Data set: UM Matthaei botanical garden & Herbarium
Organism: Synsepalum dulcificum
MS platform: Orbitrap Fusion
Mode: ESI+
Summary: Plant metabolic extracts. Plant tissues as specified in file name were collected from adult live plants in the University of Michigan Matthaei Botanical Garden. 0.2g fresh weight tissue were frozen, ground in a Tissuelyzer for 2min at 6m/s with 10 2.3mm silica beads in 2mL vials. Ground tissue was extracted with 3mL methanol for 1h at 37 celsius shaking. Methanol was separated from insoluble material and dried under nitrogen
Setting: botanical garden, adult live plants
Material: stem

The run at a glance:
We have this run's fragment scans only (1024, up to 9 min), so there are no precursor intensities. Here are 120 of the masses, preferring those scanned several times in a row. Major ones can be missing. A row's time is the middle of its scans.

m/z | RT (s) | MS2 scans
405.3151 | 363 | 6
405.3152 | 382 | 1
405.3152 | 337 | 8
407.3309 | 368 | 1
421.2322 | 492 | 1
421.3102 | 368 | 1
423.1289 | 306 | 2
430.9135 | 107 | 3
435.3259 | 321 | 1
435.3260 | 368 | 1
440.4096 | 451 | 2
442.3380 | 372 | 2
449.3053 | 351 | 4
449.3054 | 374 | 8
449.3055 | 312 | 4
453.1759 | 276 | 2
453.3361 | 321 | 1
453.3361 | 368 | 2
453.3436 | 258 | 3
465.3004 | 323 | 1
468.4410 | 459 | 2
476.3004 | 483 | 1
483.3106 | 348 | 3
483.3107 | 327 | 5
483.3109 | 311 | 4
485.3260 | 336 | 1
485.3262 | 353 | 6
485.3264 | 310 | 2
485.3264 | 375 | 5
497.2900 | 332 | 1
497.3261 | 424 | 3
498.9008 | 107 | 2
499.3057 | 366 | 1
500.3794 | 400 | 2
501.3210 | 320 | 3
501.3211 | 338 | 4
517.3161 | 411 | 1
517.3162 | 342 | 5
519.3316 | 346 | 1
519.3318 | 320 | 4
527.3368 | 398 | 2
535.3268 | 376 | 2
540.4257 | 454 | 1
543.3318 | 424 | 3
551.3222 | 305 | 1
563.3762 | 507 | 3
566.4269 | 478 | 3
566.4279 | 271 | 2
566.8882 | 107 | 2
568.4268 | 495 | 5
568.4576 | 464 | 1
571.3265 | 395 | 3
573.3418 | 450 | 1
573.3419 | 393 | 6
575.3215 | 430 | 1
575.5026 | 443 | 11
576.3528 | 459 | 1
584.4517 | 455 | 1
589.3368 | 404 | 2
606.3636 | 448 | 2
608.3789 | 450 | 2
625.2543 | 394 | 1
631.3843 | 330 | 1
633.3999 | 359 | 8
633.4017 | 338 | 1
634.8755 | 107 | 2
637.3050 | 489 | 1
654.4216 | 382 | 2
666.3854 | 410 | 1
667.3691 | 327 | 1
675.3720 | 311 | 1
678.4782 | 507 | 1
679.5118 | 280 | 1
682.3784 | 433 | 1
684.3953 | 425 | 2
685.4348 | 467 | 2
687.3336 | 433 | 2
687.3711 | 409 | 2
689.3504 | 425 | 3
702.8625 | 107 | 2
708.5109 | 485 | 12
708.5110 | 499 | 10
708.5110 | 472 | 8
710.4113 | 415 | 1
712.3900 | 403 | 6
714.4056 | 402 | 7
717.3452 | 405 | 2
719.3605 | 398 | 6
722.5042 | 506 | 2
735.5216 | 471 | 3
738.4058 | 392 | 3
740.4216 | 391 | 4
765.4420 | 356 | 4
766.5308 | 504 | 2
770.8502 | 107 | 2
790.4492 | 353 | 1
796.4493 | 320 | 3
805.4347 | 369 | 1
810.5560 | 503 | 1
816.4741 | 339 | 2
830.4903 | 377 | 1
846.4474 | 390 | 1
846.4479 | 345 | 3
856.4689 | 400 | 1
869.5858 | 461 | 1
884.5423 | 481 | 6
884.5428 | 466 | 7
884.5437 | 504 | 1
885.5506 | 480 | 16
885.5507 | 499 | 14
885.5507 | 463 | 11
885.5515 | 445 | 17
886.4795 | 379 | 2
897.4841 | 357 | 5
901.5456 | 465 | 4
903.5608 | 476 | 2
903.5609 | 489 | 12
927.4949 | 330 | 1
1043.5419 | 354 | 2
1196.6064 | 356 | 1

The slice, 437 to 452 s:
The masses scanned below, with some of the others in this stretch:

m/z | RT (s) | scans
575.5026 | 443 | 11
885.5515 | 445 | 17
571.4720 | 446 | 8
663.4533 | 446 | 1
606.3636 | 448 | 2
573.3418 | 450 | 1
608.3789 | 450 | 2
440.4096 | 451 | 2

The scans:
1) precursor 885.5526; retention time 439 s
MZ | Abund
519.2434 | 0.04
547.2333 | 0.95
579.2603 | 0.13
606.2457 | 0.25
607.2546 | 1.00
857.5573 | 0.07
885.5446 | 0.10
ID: [M+H]+ of C55H72N4O6; a weak lead is Pheophytin-b, C=Cc1c(C)c2cc3nc(c4c5[nH]c(cc6nc(cc1[nH]2)C(C=O)=C6CC)c(C)c5C(=O)C4C(=O)OC)C(CCC(=O)OCC=C(C)CCCC(C)CCCC(C)CCCC(C)C)C3C or something close to it. Estimated probability 0.67.
Peak formulas, by exact mass: 547.2333: C33H31N4O4+ | 579.2603: C34H35N4O5+ | 606.2457: C35H34N4O6+• | 607.2546: C35H35N4O6+ | 857.5573: C54H73N4O5+ (loss of CO) | 885.5446: precursor

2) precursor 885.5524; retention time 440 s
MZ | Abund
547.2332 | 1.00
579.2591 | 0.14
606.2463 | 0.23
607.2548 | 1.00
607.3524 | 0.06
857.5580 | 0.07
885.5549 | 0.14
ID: [M+H]+ of C55H72N4O6; a weak lead is Pheophytin-b, C=Cc1c(C)c2cc3nc(c4c5[nH]c(cc6nc(cc1[nH]2)C(C=O)=C6CC)c(C)c5C(=O)C4C(=O)OC)C(CCC(=O)OCC=C(C)CCCC(C)CCCC(C)CCCC(C)C)C3C or something close to it. Estimated probability 0.67.
Peak formulas, by exact mass: 547.2332: C33H31N4O4+ | 579.2591: C34H35N4O5+ | 606.2463: C35H34N4O6+• | 607.2548: C35H35N4O6+ | 857.5580: C54H73N4O5+ (loss of CO) | 885.5549: precursor

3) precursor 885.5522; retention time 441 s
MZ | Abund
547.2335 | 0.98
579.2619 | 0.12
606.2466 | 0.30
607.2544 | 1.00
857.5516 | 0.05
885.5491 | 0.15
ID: [M+H]+ of C55H72N4O6; a weak lead is Pheophytin-b, C=Cc1c(C)c2cc3nc(c4c5[nH]c(cc6nc(cc1[nH]2)C(C=O)=C6CC)c(C)c5C(=O)C4C(=O)OC)C(CCC(=O)OCC=C(C)CCCC(C)CCCC(C)CCCC(C)C)C3C or something close to it. Estimated probability 0.67.
Peak formulas, by exact mass: 547.2335: C33H31N4O4+ | 579.2619: C34H35N4O5+ | 606.2466: C35H34N4O6+• | 607.2544: C35H35N4O6+ | 885.5491: precursor

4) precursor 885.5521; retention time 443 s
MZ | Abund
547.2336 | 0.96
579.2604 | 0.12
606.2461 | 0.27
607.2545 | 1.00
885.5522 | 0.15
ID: [M+H]+ of C55H72N4O6; a weak lead is Pheophytin-b, C=Cc1c(C)c2cc3nc(c4c5[nH]c(cc6nc(cc1[nH]2)C(C=O)=C6CC)c(C)c5C(=O)C4C(=O)OC)C(CCC(=O)OCC=C(C)CCCC(C)CCCC(C)CCCC(C)C)C3C or something close to it. Estimated probability 0.67.
Peak formulas, by exact mass: 547.2336: C33H31N4O4+ | 579.2604: C34H35N4O5+ | 606.2461: C35H34N4O6+• | 607.2545: C35H35N4O6+ | 885.5522: precursor

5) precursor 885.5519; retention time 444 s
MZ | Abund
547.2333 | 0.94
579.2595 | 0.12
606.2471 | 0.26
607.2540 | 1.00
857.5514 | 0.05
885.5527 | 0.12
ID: [M+H]+ of C55H72N4O6; a weak lead is Pheophytin-b, C=Cc1c(C)c2cc3nc(c4c5[nH]c(cc6nc(cc1[nH]2)C(C=O)=C6CC)c(C)c5C(=O)C4C(=O)OC)C(CCC(=O)OCC=C(C)CCCC(C)CCCC(C)CCCC(C)C)C3C or something close to it. Estimated probability 0.67.
Peak formulas, by exact mass: 547.2333: C33H31N4O4+ | 579.2595: C34H35N4O5+ | 606.2471: C35H34N4O6+• | 607.2540: C35H35N4O6+ | 885.5527: precursor

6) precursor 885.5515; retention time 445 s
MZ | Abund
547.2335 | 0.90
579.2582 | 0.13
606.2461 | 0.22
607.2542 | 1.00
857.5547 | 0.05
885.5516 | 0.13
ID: [M+H]+ of C55H72N4O6; a weak lead is Pheophytin-b, C=Cc1c(C)c2cc3nc(c4c5[nH]c(cc6nc(cc1[nH]2)C(C=O)=C6CC)c(C)c5C(=O)C4C(=O)OC)C(CCC(=O)OCC=C(C)CCCC(C)CCCC(C)CCCC(C)C)C3C or something close to it. Estimated probability 0.67.
Peak formulas, by exact mass: 547.2335: C33H31N4O4+ | 579.2582: C34H35N4O5+ | 606.2461: C35H34N4O6+• | 607.2542: C35H35N4O6+ | 857.5547: C54H73N4O5+ (loss of CO) | 885.5516: precursor

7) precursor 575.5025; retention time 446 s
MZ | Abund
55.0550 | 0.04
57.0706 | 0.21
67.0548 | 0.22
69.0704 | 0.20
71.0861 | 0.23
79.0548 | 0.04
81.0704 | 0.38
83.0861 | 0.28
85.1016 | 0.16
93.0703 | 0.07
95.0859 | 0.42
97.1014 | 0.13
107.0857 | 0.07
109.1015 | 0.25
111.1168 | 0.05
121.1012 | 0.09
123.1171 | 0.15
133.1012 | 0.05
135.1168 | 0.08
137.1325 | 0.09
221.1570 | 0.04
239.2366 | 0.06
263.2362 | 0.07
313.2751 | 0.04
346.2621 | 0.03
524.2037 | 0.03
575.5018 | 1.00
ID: Ion C37H67O4+, likely [M+H-H2O]+ of C37H68O5; structure open. Estimated probability 0.76.
Peak formulas, by exact mass: 55.0550: C4H7+ | 57.0706: C4H9+ | 67.0548: C5H7+ | 69.0704: C5H9+ | 71.0861: C5H11+ | 79.0548: C6H7+ | 81.0704: C6H9+ | 83.0861: C6H11+ | 85.1016: C6H13+ | 93.0703: C7H9+ | 95.0859: C7H11+ | 97.1014: C7H13+ | 107.0857: C8H11+ | 109.1015: C8H13+ | 111.1168: C8H15+ | 121.1012: C9H13+ | 123.1171: C9H15+ | 133.1012: C10H13+ | 135.1168: C10H15+ | 137.1325: C10H17+ | 239.2366: C16H31O+ | 263.2362: C18H31O+ | 313.2751: C19H37O3+ | 575.5018: precursor

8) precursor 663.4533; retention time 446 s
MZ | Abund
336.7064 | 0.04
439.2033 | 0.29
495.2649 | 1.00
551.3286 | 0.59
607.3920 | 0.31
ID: [M+H]+ of C42H63O4P, probably Tris(2,4-di-tert-butylphenyl)phosphate, CC(C)(C)c1ccc(OP(=O)(Oc2ccc(C(C)(C)C)cc2C(C)(C)C)Oc2ccc(C(C)(C)C)cc2C(C)(C)C)c(C(C)(C)C)c1. Estimated probability 0.79. Class: Organic phosphoric acids and derivatives.
Ranked candidates for C42H63O4P [M+H]+: 0.79 Tris(2,4-di-tert-butylphenyl)phosphate, CC(C)(C)c1ccc(OP(=O)(Oc2ccc(C(C)(C)C)cc2C(C)(C)C)Oc2ccc(C(C)(C)C)cc2C(C)(C)C)c(C(C)(C)C)c1 | 0.04 tris(3,5-ditert-butylphenyl) phosphate, CC(C)(C)c1cc(OP(=O)(Oc2cc(C(C)(C)C)cc(C(C)(C)C)c2)Oc2cc(C(C)(C)C)cc(C(C)(C)C)c2)cc(C(C)(C)C)c1 | 0.17 not listed
Peak formulas, by exact mass: 439.2033: C26H32O4P+ | 495.2649: C30H40O4P+ | 551.3286: C34H48O4P+ | 607.3920: C38H56O4P+ (loss of C4H8)

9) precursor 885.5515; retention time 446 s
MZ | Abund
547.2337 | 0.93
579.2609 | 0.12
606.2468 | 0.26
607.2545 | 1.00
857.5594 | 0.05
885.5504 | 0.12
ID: [M+H]+ of C55H72N4O6; a weak lead is Pheophytin-b, C=Cc1c(C)c2cc3nc(c4c5[nH]c(cc6nc(cc1[nH]2)C(C=O)=C6CC)c(C)c5C(=O)C4C(=O)OC)C(CCC(=O)OCC=C(C)CCCC(C)CCCC(C)CCCC(C)C)C3C or something close to it. Estimated probability 0.67. Class: Tetrapyrroles and derivatives.
Peak formulas, by exact mass: 547.2337: C33H31N4O4+ | 579.2609: C34H35N4O5+ | 606.2468: C35H34N4O6+• | 607.2545: C35H35N4O6+ | 857.5594: C54H73N4O5+ (loss of CO) | 885.5504: precursor

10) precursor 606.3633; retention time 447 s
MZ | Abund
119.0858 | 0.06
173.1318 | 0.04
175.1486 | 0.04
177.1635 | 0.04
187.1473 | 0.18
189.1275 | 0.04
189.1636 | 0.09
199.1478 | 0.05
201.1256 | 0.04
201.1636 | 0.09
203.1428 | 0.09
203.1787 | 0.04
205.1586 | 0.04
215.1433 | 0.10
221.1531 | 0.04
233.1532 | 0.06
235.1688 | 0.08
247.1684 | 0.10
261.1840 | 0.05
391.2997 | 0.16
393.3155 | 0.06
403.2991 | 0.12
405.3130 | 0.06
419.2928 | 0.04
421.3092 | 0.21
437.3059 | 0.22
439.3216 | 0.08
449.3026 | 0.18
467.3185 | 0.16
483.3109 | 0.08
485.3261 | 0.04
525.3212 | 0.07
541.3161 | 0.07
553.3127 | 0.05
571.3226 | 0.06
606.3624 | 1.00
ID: Small ions: 119.0858 C9H11+.

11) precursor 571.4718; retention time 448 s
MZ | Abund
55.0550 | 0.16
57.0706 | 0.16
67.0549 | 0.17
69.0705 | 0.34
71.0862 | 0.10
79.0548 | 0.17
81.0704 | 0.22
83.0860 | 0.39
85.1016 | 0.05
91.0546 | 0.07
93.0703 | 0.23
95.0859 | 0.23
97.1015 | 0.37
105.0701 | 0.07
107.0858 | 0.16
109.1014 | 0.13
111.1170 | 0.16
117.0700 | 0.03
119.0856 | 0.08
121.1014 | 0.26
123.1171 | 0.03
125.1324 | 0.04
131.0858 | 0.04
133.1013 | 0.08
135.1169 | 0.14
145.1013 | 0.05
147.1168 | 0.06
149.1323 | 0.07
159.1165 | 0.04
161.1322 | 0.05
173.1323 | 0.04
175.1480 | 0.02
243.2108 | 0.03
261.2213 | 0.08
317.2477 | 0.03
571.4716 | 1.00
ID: Tentative composition C37H63O4+.
Peak formulas, by exact mass: 55.0550: C4H7+ | 57.0706: C4H9+ | 67.0549: C5H7+ | 69.0705: C5H9+ | 71.0862: C5H11+ | 79.0548: C6H7+ | 81.0704: C6H9+ | 83.0860: C6H11+ | 85.1016: C6H13+ | 91.0546: C7H7+ | 93.0703: C7H9+ | 95.0859: C7H11+ | 97.1015: C7H13+ | 105.0701: C8H9+ | 107.0858: C8H11+ | 109.1014: C8H13+ | 111.1170: C8H15+ | 117.0700: C9H9+ | 119.0856: C9H11+ | 121.1014: C9H13+ | 123.1171: C9H15+ | 125.1324: C9H17+ | 131.0858: C10H11+ | 133.1013: C10H13+ | 135.1169: C10H15+ | 145.1013: C11H13+ | 147.1168: C11H15+ | 149.1323: C11H17+ | 159.1165: C12H15+ | 161.1322: C12H17+ | 243.2108: C18H27+ | 261.2213: C18H29O+ | 317.2477: C21H33O2+ | 571.4716: precursor

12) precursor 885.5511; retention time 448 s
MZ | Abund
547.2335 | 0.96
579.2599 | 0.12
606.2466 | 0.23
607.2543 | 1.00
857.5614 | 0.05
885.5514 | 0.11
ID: [M+H]+ of C55H72N4O6; a weak lead is Pheophytin-b, C=Cc1c(C)c2cc3nc(c4c5[nH]c(cc6nc(cc1[nH]2)C(C=O)=C6CC)c(C)c5C(=O)C4C(=O)OC)C(CCC(=O)OCC=C(C)CCCC(C)CCCC(C)CCCC(C)C)C3C or something close to it. Estimated probability 0.67.
Peak formulas, by exact mass: 547.2335: C33H31N4O4+ | 579.2599: C34H35N4O5+ | 606.2466: C35H34N4O6+• | 607.2543: C35H35N4O6+ | 857.5614: C54H73N4O5+ (loss of CO) | 885.5514: precursor

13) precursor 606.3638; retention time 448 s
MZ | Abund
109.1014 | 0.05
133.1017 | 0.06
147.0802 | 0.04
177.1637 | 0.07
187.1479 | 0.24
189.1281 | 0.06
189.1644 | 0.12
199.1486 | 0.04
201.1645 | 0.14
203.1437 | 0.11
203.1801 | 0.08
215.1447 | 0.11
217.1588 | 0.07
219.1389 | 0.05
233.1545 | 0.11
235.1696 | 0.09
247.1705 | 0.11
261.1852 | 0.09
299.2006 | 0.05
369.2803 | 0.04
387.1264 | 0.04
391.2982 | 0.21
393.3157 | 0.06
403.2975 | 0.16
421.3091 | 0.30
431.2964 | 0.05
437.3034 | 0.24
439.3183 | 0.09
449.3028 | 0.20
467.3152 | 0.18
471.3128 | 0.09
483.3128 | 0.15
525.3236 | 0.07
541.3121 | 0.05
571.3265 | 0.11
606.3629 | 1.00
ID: Tentative composition C33H52NO9+. Another ion of the same compound would help confirm this. Estimated probability 0.56.
Peak formulas, by exact mass: 109.1014: C8H13+ | 133.1017: C10H13+ | 147.0802: C10H11O+ | 189.1281: C13H17O+ | 199.1486: C15H19+ | 203.1437: C14H19O+ | 203.1801: C15H23+ | 217.1588: C15H21O+ | 219.1389: C14H19O2+ | 233.1545: C15H21O2+ | 235.1696: C15H23O2+ | 247.1705: C16H23O2+ | 261.1852: C17H25O2+ | 299.2006: C20H27O2+ | 369.2803: C25H37O2+ | 391.2982: C28H39O+ | 393.3157: C28H41O+ | 421.3091: C29H41O2+ | 431.2964: C30H39O2+ | 437.3034: C29H41O3+ | 467.3152: C30H43O4+ | 471.3128: C29H43O5+ | 483.3128: C30H43O5+ | 525.3236: C32H45O6+ | 571.3265: C33H47O8+ (loss of H2O + NH3) | 606.3629: precursor

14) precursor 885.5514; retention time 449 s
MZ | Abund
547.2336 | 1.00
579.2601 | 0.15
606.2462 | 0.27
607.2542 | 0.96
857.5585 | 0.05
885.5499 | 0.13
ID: [M+H]+ of C55H72N4O6; a weak lead is Pheophytin-b, C=Cc1c(C)c2cc3nc(c4c5[nH]c(cc6nc(cc1[nH]2)C(C=O)=C6CC)c(C)c5C(=O)C4C(=O)OC)C(CCC(=O)OCC=C(C)CCCC(C)CCCC(C)CCCC(C)C)C3C or something close to it. Estimated probability 0.67.
Peak formulas, by exact mass: 547.2336: C33H31N4O4+ | 579.2601: C34H35N4O5+ | 606.2462: C35H34N4O6+• | 607.2542: C35H35N4O6+ | 857.5585: C54H73N4O5+ (loss of CO) | 885.5499: precursor

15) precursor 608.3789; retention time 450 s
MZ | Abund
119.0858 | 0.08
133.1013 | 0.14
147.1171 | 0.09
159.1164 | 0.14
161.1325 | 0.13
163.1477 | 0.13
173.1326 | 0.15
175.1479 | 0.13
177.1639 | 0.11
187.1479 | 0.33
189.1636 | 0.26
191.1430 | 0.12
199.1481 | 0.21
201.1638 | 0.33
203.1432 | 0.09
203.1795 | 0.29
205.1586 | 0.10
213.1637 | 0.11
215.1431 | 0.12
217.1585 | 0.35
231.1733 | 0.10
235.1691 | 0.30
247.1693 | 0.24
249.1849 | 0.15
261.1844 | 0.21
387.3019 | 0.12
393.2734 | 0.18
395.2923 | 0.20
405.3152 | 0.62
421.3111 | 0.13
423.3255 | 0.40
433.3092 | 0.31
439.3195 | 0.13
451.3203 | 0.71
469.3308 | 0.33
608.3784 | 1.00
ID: Small ions: 161.1325 C12H17+, 159.1164 C12H15+, 147.1171 C11H15+, 133.1013 C10H13+, 119.0858 C9H11+.

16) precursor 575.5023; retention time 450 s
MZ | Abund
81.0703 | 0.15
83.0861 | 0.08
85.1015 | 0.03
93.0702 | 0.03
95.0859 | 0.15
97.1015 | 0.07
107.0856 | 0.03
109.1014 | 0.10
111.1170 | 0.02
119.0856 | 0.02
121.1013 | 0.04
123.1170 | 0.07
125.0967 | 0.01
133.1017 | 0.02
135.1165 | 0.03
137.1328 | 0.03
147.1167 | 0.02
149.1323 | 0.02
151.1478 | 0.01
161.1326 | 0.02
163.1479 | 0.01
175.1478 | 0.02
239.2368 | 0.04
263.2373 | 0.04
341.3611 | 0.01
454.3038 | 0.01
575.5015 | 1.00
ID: Tentative formulas, best first: C37H67O4+, score 0.88. Under C37H67O4+: fragments: 263.2373 C18H31O+, 239.2368 C16H31O+, 161.1326 C12H17+, 151.1478 C11H19+, 149.1323 C11H17+, 147.1167 C11H15+, 137.1328 C10H17+, 135.1165 C10H15+, 133.1017 C10H13+, 125.0967 C8H13O+, 123.1170 C9H15+, 121.1013 C9H13+, 119.0856 C9H11+, 111.1170 C8H15+, 109.1014 C8H13+, 107.0856 C8H11+, 97.1015 C7H13+, 95.0859 C7H11+, 93.0702 C7H9+, 85.1015 C6H13+, 83.0861 C6H11+, 81.0703 C6H9+.

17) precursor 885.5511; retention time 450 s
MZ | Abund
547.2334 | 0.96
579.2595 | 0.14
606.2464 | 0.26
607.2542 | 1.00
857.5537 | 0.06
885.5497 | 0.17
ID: [M+H]+ of C55H72N4O6; a weak lead is Pheophytin-b, C=Cc1c(C)c2cc3nc(c4c5[nH]c(cc6nc(cc1[nH]2)C(C=O)=C6CC)c(C)c5C(=O)C4C(=O)OC)C(CCC(=O)OCC=C(C)CCCC(C)CCCC(C)CCCC(C)C)C3C or something close to it. Estimated probability 0.67. Class: Tetrapyrroles and derivatives.
Peak formulas, by exact mass: 547.2334: C33H31N4O4+ | 579.2595: C34H35N4O5+ | 606.2464: C35H34N4O6+• | 607.2542: C35H35N4O6+ | 885.5497: precursor

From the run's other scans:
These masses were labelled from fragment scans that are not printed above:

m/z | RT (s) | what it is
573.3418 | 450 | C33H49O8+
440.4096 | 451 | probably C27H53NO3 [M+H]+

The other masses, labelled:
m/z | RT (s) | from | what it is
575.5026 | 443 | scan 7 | probably C37H68O5 [M+H-H2O]+
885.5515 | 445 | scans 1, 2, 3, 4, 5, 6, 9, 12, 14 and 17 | tentatively Pheophytin-b or an isomer, C55H72N4O6 [M+H]+
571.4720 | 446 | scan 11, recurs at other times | tentatively C37H63O4+ (perhaps background, or a peak's tail)
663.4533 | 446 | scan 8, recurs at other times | likely Tris(2,4-di-tert-butylphenyl)phosphate, C42H63O4P [M+H]+, usually a lab contaminant (perhaps background, or a peak's tail)
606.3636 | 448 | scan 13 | tentatively C33H52NO9+
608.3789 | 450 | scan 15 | not assigned